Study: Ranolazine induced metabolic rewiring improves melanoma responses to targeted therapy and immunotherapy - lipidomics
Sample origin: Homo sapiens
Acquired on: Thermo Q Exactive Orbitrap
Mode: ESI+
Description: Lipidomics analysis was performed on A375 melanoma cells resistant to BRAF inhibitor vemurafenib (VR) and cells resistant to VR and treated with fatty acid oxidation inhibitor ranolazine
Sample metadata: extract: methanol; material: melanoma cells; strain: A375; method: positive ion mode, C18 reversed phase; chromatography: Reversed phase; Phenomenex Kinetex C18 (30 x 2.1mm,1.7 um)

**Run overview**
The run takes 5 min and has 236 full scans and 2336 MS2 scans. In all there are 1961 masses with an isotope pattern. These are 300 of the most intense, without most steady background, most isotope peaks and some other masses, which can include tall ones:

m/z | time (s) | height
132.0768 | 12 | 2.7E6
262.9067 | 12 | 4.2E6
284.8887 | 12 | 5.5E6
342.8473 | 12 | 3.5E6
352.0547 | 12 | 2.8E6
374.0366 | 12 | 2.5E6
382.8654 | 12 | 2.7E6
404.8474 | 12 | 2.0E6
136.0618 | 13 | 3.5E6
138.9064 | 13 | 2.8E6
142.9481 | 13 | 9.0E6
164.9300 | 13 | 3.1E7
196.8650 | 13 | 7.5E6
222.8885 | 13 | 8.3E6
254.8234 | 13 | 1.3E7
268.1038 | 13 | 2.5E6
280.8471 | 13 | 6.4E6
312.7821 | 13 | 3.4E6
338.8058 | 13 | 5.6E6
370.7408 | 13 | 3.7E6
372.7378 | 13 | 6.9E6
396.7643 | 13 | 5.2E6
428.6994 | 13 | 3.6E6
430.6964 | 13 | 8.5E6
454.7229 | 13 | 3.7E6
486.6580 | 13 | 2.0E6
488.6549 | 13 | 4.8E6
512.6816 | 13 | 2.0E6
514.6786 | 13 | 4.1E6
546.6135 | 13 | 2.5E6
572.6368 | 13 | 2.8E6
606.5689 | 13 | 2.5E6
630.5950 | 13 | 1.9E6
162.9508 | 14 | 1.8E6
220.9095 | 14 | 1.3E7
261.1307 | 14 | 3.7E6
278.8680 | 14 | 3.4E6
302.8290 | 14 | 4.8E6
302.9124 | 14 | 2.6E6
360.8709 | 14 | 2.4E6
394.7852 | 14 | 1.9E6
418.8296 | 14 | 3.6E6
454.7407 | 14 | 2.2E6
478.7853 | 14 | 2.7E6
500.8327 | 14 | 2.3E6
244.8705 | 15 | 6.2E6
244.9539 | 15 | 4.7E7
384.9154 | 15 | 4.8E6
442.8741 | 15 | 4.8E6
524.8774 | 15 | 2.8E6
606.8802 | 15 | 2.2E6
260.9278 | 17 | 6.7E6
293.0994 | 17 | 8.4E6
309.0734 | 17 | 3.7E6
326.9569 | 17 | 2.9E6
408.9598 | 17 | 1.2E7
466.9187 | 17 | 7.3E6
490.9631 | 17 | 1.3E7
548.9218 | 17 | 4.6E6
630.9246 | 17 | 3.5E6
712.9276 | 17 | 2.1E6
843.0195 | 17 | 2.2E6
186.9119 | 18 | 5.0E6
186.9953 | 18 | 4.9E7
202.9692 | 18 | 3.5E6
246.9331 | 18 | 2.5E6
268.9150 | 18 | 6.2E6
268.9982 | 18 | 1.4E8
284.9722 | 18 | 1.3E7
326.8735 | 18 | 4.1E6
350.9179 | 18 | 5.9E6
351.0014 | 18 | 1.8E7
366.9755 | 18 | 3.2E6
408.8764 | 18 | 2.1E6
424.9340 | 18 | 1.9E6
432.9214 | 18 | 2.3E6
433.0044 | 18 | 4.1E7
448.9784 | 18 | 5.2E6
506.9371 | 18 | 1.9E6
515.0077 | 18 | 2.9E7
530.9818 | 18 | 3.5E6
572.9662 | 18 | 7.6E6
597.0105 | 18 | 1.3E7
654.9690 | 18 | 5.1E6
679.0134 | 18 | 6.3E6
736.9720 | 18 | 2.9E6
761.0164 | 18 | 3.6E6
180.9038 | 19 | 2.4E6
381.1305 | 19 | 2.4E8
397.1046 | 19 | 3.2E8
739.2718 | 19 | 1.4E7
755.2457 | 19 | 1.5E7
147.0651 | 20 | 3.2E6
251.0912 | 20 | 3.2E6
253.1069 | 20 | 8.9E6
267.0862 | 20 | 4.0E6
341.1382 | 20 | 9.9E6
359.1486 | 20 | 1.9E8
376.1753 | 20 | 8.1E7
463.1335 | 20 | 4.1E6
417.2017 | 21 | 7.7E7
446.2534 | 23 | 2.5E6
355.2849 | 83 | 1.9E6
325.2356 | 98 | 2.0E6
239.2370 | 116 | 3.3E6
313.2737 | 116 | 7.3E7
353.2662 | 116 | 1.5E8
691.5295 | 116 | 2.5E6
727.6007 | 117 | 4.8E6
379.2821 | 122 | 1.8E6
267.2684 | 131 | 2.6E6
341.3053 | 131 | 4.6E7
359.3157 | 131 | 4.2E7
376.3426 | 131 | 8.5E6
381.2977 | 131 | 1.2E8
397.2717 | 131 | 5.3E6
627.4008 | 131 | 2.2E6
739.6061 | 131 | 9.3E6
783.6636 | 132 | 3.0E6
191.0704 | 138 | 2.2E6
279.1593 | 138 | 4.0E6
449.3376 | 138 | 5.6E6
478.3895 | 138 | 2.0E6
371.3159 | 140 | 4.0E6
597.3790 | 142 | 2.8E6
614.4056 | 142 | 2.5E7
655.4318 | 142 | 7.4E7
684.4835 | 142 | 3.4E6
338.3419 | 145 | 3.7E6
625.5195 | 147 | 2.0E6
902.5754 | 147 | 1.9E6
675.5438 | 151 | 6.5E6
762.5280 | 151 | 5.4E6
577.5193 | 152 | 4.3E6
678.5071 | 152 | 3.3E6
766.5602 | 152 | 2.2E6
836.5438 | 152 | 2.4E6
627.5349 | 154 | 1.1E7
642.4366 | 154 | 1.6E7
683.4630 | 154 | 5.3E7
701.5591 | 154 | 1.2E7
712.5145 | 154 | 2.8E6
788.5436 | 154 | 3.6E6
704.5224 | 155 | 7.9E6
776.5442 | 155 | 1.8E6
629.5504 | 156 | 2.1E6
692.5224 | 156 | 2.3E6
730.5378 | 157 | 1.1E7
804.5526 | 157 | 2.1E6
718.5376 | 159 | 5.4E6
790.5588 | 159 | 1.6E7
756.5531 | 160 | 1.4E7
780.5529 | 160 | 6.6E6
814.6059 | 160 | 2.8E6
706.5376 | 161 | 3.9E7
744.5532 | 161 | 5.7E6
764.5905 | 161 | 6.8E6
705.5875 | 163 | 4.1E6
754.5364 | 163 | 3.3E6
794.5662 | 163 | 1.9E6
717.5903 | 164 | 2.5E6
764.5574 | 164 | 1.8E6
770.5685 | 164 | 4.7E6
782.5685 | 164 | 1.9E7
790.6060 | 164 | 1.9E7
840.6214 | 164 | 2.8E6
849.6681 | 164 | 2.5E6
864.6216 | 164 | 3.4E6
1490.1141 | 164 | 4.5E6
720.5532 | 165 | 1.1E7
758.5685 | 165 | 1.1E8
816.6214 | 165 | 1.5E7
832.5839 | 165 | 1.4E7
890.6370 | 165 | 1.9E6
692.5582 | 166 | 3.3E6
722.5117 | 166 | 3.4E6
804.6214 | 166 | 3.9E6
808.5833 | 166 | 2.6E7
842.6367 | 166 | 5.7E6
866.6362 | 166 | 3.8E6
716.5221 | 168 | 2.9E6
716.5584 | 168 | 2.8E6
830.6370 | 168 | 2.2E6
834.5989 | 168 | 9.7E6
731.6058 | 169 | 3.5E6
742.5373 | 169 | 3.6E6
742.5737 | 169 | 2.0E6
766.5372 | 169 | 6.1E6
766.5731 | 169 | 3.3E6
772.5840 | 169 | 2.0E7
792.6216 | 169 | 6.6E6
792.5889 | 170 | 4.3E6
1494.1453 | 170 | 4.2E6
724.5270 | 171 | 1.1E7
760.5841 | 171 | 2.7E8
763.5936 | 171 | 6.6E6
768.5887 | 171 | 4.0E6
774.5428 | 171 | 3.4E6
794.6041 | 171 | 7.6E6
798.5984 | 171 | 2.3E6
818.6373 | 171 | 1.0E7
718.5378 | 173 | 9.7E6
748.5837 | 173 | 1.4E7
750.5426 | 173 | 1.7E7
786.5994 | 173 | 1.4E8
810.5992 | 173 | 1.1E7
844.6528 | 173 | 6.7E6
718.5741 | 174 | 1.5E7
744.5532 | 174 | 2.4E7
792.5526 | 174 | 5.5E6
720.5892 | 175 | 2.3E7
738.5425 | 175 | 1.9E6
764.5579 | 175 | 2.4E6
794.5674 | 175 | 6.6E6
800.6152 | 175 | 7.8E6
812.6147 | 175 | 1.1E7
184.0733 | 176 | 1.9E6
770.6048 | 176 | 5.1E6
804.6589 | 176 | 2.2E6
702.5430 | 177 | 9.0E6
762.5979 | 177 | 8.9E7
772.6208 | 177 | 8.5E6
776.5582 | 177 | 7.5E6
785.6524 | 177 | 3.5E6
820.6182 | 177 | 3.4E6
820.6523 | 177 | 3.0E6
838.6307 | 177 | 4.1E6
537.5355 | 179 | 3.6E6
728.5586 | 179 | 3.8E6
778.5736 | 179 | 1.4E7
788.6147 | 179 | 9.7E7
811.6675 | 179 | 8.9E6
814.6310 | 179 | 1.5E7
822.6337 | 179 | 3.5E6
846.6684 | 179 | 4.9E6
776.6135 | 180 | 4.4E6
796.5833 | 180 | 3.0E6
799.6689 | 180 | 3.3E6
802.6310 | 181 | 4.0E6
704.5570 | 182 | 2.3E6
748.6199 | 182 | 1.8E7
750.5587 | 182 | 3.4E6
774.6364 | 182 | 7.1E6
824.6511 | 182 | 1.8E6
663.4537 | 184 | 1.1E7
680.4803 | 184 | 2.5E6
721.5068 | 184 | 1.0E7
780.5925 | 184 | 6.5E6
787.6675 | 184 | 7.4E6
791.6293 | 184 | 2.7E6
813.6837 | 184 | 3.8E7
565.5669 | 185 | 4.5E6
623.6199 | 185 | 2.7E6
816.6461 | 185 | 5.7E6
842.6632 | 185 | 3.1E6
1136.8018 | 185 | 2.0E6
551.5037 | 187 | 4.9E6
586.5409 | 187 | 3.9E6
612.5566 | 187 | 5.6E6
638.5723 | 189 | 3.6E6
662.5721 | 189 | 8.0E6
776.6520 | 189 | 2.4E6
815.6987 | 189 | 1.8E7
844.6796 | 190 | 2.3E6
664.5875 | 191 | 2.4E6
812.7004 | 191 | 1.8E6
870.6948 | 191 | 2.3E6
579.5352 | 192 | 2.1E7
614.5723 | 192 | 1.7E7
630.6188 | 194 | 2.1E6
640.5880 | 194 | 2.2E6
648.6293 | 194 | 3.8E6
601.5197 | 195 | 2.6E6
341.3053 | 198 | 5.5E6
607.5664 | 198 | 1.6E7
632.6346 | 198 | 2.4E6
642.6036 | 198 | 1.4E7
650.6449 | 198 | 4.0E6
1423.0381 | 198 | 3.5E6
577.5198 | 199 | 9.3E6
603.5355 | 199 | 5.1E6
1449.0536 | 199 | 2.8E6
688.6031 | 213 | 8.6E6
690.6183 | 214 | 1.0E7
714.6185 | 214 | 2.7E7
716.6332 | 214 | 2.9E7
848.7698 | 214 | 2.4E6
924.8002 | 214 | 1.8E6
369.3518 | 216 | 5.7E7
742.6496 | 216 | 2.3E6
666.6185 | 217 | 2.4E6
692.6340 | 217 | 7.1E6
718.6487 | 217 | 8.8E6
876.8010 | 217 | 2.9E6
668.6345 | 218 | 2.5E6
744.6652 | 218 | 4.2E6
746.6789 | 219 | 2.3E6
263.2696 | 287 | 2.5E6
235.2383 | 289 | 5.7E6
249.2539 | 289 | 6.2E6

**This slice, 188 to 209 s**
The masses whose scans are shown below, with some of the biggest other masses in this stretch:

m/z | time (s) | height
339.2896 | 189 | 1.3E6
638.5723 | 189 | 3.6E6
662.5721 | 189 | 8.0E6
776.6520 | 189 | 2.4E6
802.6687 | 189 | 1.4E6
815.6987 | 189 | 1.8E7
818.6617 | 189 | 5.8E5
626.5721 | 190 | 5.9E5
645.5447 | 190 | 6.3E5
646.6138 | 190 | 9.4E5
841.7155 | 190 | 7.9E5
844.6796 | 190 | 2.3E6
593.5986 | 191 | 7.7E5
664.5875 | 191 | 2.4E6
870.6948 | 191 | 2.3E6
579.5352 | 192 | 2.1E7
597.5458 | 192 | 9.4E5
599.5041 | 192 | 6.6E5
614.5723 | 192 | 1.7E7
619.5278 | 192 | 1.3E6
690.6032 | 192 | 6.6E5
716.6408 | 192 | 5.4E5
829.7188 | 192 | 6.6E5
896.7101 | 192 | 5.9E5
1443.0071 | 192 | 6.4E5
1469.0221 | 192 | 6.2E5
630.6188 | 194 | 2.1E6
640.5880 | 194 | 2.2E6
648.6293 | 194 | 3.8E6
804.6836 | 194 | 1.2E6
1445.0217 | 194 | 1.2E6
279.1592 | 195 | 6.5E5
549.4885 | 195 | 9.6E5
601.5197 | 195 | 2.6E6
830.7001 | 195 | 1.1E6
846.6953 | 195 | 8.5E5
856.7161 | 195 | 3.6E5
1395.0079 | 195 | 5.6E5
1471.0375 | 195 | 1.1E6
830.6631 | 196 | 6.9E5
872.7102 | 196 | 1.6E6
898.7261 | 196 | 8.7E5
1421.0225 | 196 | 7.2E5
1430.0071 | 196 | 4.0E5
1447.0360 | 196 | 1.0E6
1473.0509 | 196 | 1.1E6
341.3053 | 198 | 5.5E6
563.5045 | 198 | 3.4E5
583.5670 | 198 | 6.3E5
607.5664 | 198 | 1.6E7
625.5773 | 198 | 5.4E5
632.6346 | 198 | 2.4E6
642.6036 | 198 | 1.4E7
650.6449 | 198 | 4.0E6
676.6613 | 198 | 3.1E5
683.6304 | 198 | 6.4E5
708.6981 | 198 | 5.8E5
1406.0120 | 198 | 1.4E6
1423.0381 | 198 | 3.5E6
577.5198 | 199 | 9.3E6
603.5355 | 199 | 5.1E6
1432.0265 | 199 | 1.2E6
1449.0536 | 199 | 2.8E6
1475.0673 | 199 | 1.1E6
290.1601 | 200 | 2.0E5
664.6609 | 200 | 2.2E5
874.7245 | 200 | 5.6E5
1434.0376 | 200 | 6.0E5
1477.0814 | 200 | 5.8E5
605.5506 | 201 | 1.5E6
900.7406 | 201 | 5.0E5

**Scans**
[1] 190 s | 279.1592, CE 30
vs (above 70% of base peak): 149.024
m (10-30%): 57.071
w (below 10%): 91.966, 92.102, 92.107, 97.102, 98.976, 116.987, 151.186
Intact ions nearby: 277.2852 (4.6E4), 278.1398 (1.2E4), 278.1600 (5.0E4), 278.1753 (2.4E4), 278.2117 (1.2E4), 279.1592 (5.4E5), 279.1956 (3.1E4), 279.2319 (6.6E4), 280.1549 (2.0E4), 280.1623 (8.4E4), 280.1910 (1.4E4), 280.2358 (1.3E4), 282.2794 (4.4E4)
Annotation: Tentatively MEHP, CCCCC(CC)COC(=O)c1ccccc1C(=O)O (C16H22O4, [M+H]+). Confidence 0.54. Likely class: Benzene and substituted derivatives.
Ranked candidates for C16H22O4 [M+H]+: MEHP, CCCCC(CC)COC(=O)c1ccccc1C(=O)O (0.54); Dibutyl phthalate, CCCCOC(=O)c1ccccc1C(=O)OCCCC (0.08); Octyl hydrogen phthalate, CCCCCCCCOC(=O)c1ccccc1C(=O)O (0.06); Diisobutyl phthalate, CC(C)COC(=O)c1ccccc1C(=O)OCC(C)C (0.04); none of these (0.28)
Fragment ions: 57.071 C4H9+; 149.024 C8H5O3+ loss of C8H18O

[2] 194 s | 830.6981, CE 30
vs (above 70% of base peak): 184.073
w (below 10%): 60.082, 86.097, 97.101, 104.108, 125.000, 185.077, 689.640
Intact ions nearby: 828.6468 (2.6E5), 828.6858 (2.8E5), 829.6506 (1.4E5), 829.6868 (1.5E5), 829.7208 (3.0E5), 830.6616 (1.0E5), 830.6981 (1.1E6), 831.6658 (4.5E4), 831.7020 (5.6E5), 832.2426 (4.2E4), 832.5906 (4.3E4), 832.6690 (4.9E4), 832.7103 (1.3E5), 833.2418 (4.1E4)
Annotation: Level 3: PC O-40:1 | C48H96NO7P | [M+H]+.
Fragment ions: 86.097 C5H12N+; 184.073 C5H15NO4P+

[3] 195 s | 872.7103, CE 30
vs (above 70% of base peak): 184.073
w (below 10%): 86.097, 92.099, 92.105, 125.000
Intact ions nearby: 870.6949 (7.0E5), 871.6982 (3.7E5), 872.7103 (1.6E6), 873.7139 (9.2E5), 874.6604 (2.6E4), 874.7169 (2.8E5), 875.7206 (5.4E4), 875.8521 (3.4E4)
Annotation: phosphatidylcholine; PC 42:1; C50H98NO8P; [M+H]+.
Fragment ions: 86.097 C5H12N+; 184.073 C5H15NO4P+

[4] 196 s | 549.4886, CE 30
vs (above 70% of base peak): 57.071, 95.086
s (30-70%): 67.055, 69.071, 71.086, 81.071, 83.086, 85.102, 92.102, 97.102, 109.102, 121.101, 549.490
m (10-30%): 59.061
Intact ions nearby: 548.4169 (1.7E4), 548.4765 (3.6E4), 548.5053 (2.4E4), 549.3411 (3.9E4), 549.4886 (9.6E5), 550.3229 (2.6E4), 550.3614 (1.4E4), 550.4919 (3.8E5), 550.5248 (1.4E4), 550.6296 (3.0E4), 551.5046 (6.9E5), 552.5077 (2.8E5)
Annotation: The ion is C35H65O4+. Confidence 1.00. Likely class: Glycerolipids.
Fragment ions: 57.071 C4H9+; 67.055 C5H7+; 69.071 C5H9+; 71.086 C5H11+; 81.071 C6H9+; 83.086 C6H11+; 85.102 C6H13+; 95.086 C7H11+; 97.102 C7H13+; 109.102 C8H13+; 121.101 C9H13+; 549.490 C35H65O4+ (precursor)

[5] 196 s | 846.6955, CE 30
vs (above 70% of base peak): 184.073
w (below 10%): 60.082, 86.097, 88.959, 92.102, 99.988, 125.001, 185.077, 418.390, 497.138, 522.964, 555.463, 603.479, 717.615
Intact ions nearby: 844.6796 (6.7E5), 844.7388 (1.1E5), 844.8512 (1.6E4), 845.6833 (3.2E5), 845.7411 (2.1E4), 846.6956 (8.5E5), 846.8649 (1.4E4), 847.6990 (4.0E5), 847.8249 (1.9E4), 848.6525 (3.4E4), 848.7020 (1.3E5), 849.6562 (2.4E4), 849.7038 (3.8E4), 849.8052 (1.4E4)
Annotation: PC 40:0, C48H96NO8P, [M+H]+; phosphatidylcholine by its class-specific fragments.
Fragment ions: 86.097 C5H12N+; 184.073 C5H15NO4P+

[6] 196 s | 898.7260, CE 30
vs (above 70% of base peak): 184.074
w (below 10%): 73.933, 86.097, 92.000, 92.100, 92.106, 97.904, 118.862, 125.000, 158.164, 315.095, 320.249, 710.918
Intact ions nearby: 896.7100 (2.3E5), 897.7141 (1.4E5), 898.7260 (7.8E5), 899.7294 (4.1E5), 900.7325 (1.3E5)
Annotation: PC 44:2, C52H100NO8P, [M+H]+; phosphatidylcholine by its class-specific fragments.
Fragment ions: 86.097 C5H12N+; 184.074 C5H15NO4P+

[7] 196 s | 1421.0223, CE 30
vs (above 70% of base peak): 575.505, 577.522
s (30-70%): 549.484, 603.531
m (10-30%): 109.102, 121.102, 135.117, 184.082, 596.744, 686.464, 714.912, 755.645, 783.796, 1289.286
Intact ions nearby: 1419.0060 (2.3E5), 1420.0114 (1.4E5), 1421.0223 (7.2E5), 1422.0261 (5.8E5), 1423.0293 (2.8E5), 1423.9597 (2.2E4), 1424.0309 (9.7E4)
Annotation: The ion is C77H148NO17P2+. Much of the strong signal is not assigned to this ion.

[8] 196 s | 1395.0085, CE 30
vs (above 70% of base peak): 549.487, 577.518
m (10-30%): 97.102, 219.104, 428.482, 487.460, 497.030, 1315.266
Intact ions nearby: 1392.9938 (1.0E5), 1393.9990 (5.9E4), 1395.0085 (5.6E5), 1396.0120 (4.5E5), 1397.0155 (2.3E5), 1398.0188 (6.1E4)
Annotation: Best ion formula, uncertain: C75H146NO17P2+. Much of the strong signal is not assigned to this ion.

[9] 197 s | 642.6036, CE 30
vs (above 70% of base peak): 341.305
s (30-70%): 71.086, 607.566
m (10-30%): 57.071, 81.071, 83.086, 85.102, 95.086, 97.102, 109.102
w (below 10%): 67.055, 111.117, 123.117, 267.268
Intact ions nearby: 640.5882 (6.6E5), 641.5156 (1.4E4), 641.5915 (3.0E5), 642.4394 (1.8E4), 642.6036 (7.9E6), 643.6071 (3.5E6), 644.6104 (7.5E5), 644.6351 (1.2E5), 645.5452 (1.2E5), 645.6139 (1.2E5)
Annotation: Lipid: DG 18:0_18:0 (C39H76O5, [M+NH4]+).
Fragment ions: 57.071 C4H9+; 67.055 C5H7+; 71.086 C5H11+; 81.071 C6H9+; 83.086 C6H11+; 85.102 C6H13+; 95.086 C7H11+; 97.102 C7H13+; 109.102 C8H13+; 111.117 C8H15+; 123.117 C9H15+

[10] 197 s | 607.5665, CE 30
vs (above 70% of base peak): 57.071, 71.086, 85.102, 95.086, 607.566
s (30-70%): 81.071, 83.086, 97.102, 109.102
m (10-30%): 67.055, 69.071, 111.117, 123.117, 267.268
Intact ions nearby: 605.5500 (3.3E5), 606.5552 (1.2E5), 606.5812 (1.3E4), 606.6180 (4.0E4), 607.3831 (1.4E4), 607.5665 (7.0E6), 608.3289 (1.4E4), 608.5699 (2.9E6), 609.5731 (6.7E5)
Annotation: Appears at about the same time as scan 9, and together they fit one molecule, C39H76O5, as [M+NH4]+ there and [M+H-H2O]+ here. That would make the ion C39H75O4+.
Fragment ions: 57.071 C4H9+; 67.055 C5H7+; 69.071 C5H9+; 71.086 C5H11+; 81.071 C6H9+; 83.086 C6H11+; 85.102 C6H13+; 95.086 C7H11+; 97.102 C7H13+; 109.102 C8H13+; 111.117 C8H15+; 123.117 C9H15+; 607.566 C39H75O4+ (precursor)

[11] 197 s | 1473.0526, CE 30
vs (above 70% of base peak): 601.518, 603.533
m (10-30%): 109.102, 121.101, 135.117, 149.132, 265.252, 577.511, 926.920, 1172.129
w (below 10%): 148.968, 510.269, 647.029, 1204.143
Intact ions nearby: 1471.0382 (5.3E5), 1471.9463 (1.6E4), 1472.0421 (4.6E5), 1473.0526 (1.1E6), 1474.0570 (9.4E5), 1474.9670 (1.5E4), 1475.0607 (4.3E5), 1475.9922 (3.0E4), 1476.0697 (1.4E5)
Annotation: The ion is C81H152NO17P2+. Much of the strong signal is not assigned to this ion.

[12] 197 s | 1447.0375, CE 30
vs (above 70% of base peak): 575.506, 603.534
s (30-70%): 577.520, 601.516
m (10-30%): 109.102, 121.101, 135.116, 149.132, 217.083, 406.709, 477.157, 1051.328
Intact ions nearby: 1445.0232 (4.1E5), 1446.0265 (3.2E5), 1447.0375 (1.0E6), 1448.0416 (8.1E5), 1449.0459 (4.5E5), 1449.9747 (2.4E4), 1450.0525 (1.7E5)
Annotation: The ion is C79H150NO17P2+. Much of the strong signal is not assigned to this ion.

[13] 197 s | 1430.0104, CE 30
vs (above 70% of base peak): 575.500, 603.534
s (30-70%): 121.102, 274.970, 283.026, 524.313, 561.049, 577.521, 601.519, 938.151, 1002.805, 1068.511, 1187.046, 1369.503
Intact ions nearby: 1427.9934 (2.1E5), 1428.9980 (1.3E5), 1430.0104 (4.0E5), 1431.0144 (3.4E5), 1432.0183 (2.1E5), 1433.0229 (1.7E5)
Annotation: The ion is C79H147O17P2+. This ion alone may not settle the call. Much of the strong signal is not assigned to this ion.

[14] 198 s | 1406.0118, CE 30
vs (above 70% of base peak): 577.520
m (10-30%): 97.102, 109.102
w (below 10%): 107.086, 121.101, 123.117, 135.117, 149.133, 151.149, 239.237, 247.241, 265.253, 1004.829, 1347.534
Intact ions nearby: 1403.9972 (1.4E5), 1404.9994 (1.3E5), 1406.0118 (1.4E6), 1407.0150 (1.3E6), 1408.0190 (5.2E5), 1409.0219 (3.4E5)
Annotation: The ion is C77H147O17P2+. Much of the strong signal is not assigned to this ion.

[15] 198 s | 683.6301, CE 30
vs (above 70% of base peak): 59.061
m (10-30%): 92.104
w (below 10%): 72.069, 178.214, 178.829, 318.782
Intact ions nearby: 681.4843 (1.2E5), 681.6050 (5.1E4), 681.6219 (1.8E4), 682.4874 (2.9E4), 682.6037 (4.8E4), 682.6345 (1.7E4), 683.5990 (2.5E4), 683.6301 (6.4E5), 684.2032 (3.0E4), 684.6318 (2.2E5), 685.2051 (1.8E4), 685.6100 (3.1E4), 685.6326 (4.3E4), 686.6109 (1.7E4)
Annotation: Best ion formula, uncertain: C41H83N2O5+. This ion alone may not settle the call. Confidence 0.73.
Fragment ions: 59.061 C2H7N2+

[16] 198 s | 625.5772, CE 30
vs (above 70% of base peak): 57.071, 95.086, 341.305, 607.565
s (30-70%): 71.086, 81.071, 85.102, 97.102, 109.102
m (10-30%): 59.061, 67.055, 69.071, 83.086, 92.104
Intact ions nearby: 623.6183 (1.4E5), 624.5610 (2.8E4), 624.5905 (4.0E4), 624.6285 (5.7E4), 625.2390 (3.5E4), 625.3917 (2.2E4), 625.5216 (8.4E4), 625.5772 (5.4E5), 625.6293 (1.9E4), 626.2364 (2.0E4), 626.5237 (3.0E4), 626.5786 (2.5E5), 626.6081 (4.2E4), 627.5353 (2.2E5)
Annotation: Elutes with scan 9, and the two masses fit one molecule, C39H76O5, as [M+NH4]+ there and [M+H]+ here. So this ion is probably C39H77O5+.
Fragment ions: 57.071 C4H9+; 67.055 C5H7+; 69.071 C5H9+; 71.086 C5H11+; 81.071 C6H9+; 83.086 C6H11+; 85.102 C6H13+; 95.086 C7H11+; 97.102 C7H13+; 109.102 C8H13+

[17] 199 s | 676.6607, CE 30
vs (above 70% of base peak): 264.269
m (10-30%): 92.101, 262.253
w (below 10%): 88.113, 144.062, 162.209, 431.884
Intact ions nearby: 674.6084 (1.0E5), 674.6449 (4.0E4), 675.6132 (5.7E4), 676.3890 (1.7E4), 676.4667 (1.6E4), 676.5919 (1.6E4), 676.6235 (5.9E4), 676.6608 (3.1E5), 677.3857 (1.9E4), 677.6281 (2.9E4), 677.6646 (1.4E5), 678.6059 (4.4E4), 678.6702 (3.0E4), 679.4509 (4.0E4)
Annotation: Ion C44H86NO3+, likely [M+H]+ of C44H85NO3; structure open. Confidence 0.83.
Fragment ions: 88.113 C5H14N+; 264.269 C18H34N+

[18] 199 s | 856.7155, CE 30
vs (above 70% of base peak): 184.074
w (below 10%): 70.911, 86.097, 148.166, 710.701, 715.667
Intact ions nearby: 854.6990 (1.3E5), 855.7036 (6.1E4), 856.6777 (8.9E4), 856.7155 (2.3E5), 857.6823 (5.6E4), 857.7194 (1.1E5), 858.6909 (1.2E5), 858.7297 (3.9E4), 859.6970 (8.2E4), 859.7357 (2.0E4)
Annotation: [M+H]+ of PC O-42:2, C50H98NO7P (rule-based lipid annotation).
Fragment ions: 86.097 C5H12N+; 184.074 C5H15NO4P+; 715.667 C47H87O4+

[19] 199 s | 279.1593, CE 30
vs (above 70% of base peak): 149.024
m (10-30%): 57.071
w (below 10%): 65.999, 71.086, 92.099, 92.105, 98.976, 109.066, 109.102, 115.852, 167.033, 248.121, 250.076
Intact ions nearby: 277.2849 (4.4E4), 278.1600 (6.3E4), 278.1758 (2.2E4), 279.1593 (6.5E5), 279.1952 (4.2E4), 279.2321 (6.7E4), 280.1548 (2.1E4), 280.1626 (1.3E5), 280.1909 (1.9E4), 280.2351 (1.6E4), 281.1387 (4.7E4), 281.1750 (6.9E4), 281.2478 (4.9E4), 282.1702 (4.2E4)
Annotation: Tentatively MEHP, CCCCC(CC)COC(=O)c1ccccc1C(=O)O (C16H22O4, [M+H]+). Confidence 0.54. Likely class: Benzene and substituted derivatives.
Ranked candidates for C16H22O4 [M+H]+: MEHP, CCCCC(CC)COC(=O)c1ccccc1C(=O)O (0.54); Dibutyl phthalate, CCCCOC(=O)c1ccccc1C(=O)OCCCC (0.08); Octyl hydrogen phthalate, CCCCCCCCOC(=O)c1ccccc1C(=O)O (0.06); Diisobutyl phthalate, CC(C)COC(=O)c1ccccc1C(=O)OCC(C)C (0.04); none of these (0.28)
Fragment ions: 57.071 C4H9+; 149.024 C8H5O3+ loss of C8H18O

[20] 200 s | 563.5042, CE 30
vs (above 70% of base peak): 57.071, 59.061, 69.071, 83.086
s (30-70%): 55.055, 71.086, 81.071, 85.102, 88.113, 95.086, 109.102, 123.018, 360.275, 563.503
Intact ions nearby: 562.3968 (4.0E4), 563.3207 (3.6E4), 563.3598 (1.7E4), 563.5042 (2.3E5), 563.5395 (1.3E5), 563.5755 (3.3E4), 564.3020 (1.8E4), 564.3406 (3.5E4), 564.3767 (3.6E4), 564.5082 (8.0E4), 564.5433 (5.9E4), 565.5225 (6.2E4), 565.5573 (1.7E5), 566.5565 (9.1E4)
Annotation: Ion C36H67O4+, likely [M+H-H2O]+ of C36H68O5; structure open. Confidence 0.90. Likely class: Glycerolipids. A better scan would help confirm this. The spectrum may be mixed.
Fragment ions: 55.055 C4H7+; 57.071 C4H9+; 69.071 C5H9+; 71.086 C5H11+; 81.071 C6H9+; 83.086 C6H11+; 85.102 C6H13+; 95.086 C7H11+; 109.102 C8H13+; 563.503 C36H67O4+ (precursor)

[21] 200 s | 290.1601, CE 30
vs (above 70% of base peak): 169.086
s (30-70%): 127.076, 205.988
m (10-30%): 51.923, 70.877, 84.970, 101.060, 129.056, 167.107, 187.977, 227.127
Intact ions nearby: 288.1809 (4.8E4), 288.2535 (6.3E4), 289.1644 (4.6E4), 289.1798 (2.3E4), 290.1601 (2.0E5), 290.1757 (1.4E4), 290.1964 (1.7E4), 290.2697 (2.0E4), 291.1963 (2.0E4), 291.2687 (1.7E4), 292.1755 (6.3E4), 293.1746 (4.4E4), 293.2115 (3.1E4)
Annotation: Best ion formula, uncertain: C13H24NO6+. This spectrum alone may not be enough to confirm it. Confidence 0.82.
Fragment ions: 101.060 C5H9O2+ loss of C8H15NO4; 127.076 C7H11O2+ loss of C6H13NO4; 129.056 C6H9O3+ loss of C7H15NO3; 167.107 C10H15O2+ loss of C3H9NO4; 169.086 C9H13O3+ loss of C4H11NO3

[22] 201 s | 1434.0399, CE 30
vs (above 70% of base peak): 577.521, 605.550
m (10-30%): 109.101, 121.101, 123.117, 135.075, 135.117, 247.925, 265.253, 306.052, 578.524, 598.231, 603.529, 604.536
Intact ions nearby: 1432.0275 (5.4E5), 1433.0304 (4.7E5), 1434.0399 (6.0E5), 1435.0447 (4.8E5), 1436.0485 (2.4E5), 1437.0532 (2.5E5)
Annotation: Best ion formula, uncertain: C79H149O17P2+. What was isolated is the M+2 isotope of that ion.

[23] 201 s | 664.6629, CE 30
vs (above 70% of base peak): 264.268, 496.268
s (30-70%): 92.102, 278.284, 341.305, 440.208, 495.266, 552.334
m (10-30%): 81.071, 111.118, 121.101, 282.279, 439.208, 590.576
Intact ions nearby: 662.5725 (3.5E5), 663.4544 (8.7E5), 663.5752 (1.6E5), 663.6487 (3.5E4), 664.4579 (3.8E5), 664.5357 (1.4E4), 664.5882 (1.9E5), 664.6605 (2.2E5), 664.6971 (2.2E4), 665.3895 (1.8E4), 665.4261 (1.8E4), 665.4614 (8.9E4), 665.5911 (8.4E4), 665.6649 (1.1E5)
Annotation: The ion is C43H86NO3+. A better scan would help confirm this. Much of the strong signal is not assigned to this ion. The spectrum may be mixed.

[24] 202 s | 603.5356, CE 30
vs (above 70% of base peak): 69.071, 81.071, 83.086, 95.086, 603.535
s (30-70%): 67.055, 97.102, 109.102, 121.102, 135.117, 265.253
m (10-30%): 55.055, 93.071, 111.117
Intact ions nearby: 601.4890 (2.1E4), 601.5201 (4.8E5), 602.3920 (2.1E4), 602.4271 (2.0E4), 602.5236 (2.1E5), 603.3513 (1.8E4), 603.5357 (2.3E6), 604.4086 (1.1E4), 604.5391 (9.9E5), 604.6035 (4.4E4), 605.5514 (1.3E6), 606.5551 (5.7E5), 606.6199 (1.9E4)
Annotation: Ion C39H71O4+, likely [M+H-H2O]+ of C39H72O5; structure open. Confidence 0.95. Likely class: Glycerolipids.
Fragment ions: 55.055 C4H7+; 67.055 C5H7+; 69.071 C5H9+; 81.071 C6H9+; 83.086 C6H11+; 93.071 C7H9+; 95.086 C7H11+; 97.102 C7H13+; 109.102 C8H13+; 111.117 C8H15+; 121.102 C9H13+; 135.117 C10H15+; 603.535 C39H71O4+ (precursor)

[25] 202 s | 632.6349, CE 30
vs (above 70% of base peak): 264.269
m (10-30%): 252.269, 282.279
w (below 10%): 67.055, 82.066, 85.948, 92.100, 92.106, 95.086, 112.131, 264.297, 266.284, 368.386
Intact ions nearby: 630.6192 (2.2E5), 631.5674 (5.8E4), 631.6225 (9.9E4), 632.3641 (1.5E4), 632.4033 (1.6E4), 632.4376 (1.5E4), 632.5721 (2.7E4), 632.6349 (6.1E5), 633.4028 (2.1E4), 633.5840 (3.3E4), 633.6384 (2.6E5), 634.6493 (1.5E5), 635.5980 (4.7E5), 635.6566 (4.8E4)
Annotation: The fragments point to ceramide: Cer 18:1;O2/24:0, C42H83NO3, [M+H-H2O]+.
Fragment ions: 95.086 C7H11+; 252.269 C17H34N+

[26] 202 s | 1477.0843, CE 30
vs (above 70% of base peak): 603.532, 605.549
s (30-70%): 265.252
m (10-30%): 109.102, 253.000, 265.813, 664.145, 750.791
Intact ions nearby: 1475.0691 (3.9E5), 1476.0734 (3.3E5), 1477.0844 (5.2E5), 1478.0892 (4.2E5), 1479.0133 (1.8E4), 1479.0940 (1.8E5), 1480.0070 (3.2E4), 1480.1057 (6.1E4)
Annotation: Best ion formula, uncertain: C81H156NO17P2+. Much of the strong signal is not assigned to this ion.

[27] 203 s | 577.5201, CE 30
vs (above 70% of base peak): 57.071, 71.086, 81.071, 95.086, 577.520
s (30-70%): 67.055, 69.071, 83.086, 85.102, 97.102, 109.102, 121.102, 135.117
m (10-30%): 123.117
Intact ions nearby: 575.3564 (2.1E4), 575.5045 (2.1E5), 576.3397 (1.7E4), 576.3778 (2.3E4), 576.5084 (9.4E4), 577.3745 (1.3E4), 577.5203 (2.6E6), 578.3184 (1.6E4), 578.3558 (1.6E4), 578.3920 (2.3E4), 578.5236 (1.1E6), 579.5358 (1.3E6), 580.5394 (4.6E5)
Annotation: The ion is C37H69O4+. Confidence 1.00. Likely class: Glycerolipids.
Fragment ions: 57.071 C4H9+; 67.055 C5H7+; 69.071 C5H9+; 71.086 C5H11+; 81.071 C6H9+; 83.086 C6H11+; 85.102 C6H13+; 95.086 C7H11+; 97.102 C7H13+; 109.102 C8H13+; 121.102 C9H13+; 123.117 C9H15+; 135.117 C10H15+; 577.520 C37H69O4+ (precursor)

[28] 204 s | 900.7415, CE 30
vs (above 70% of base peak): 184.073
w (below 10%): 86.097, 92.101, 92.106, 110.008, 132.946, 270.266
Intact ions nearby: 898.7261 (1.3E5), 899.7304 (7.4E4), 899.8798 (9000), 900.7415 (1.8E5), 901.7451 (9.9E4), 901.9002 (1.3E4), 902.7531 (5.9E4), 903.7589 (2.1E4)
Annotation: Lipid: PC 44:1 (C52H102NO8P, [M+H]+).
Fragment ions: 86.097 C5H12N+; 110.008 CH4NO5+; 184.073 C5H15NO4P+

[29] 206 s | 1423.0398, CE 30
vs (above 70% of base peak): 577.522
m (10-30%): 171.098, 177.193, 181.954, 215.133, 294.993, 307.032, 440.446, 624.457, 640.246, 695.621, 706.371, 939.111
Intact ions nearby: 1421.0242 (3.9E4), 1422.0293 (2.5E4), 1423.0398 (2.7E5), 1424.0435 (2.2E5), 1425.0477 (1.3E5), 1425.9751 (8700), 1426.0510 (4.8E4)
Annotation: Best ion formula, uncertain: C77H150NO17P2+. Much of the strong signal is not assigned to this ion.

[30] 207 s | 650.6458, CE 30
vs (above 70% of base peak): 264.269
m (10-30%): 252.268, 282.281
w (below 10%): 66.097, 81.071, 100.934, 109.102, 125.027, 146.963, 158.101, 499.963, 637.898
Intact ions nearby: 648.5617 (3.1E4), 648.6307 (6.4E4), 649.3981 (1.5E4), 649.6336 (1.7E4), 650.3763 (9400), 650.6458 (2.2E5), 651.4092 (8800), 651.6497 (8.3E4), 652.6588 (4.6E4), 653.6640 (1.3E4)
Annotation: The fragments point to ceramide: Cer 18:1;O2/24:0, C42H83NO3, [M+H]+.
Fragment ions: 81.071 C6H9+; 109.102 C8H13+; 282.281 C18H36NO+

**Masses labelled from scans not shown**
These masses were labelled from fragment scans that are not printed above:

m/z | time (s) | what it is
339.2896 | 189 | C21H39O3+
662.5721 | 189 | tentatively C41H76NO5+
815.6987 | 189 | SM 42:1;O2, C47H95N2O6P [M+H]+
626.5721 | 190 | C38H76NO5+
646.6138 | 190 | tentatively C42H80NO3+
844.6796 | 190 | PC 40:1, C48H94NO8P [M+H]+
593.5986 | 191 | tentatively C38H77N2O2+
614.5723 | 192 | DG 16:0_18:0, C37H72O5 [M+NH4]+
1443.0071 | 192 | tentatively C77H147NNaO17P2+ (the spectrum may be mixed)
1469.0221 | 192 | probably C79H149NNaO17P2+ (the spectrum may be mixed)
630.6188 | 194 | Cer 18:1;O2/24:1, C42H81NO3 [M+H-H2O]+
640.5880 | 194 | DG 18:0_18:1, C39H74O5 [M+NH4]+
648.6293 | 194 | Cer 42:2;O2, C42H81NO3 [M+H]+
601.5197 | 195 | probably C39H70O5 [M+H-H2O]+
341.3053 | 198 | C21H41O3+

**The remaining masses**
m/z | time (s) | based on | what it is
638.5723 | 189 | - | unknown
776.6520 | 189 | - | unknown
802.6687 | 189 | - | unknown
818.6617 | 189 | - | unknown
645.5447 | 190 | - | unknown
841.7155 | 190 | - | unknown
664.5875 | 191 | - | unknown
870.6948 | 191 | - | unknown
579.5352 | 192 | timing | probably [M+H-H2O]+ of the molecule that gives 614.5723 (DG 16:0_18:0)
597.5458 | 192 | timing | probably [M+H]+ of the molecule that gives 614.5723 (DG 16:0_18:0)
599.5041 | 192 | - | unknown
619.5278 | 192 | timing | probably [M+Na]+ of the molecule that gives 614.5723 (DG 16:0_18:0)
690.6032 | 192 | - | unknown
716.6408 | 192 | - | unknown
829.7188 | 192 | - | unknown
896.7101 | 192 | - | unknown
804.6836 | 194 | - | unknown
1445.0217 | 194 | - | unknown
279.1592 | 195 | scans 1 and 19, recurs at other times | tentatively MEHP, C16H22O4 [M+H]+, usually a lab contaminant (perhaps background, or a peak's tail)
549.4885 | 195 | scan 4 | C35H65O4+
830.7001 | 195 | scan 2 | PC O-40:1, C48H96NO7P [M+H]+
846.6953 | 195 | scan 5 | PC 40:0, C48H96NO8P [M+H]+
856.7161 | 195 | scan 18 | PC O-42:2, C50H98NO7P [M+H]+
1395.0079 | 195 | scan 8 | tentatively C75H146NO17P2+ (the spectrum may be mixed)
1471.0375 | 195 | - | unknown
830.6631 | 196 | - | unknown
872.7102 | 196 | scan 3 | PC 42:1, C50H98NO8P [M+H]+
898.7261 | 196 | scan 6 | PC 44:2, C52H100NO8P [M+H]+
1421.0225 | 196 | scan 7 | probably C77H148NO17P2+ (the spectrum may be mixed)
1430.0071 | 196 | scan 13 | probably C79H147O17P2+ (the spectrum may be mixed)
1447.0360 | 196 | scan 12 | probably C79H150NO17P2+ (the spectrum may be mixed)
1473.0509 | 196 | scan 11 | probably C81H152NO17P2+ (the spectrum may be mixed)
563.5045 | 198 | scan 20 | probably C36H68O5 [M+H-H2O]+ (the spectrum may be mixed)
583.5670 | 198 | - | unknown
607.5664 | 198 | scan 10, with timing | probably [M+H-H2O]+ of the molecule that gives 642.6036 (DG 18:0_18:0)
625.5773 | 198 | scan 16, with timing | probably [M+H]+ of the molecule that gives 642.6036 (DG 18:0_18:0)
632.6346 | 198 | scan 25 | Cer 18:1;O2/24:0, C42H83NO3 [M+H-H2O]+
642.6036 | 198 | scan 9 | DG 18:0_18:0, C39H76O5 [M+NH4]+
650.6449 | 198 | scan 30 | Cer 18:1;O2/24:0, C42H83NO3 [M+H]+
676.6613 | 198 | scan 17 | probably C44H85NO3 [M+H]+
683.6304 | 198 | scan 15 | tentatively C41H83N2O5+
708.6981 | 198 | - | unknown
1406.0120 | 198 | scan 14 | probably C77H147O17P2+ (the spectrum may be mixed)
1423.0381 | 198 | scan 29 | tentatively C77H150NO17P2+ (the spectrum may be mixed)
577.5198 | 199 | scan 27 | C37H69O4+
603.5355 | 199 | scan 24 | probably C39H72O5 [M+H-H2O]+
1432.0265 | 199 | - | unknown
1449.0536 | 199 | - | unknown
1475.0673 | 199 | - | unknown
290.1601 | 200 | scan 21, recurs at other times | tentatively C13H24NO6+ (perhaps background, or a peak's tail)
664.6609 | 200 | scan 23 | probably C43H86NO3+ (the spectrum may be mixed)
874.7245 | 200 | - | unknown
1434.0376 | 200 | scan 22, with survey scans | probably an isotope peak of 1432.0265
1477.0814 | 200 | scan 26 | tentatively C81H156NO17P2+ (the spectrum may be mixed)
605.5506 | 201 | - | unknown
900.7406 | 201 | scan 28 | PC 44:1, C52H102NO8P [M+H]+

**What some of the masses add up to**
- At 192 s, 4 masses probably come from one molecule, DG 16:0_18:0 (C37H72O5): 614.5723 [M+NH4]+, 597.5458 [M+H]+, 619.5278 [M+Na]+ and 579.5352 [M+H-H2O]+.
- At 198 s, 3 masses probably come from one molecule, DG 18:0_18:0 (C39H76O5): 642.6036 [M+NH4]+, 625.5773 [M+H]+ and 607.5664 [M+H-H2O]+.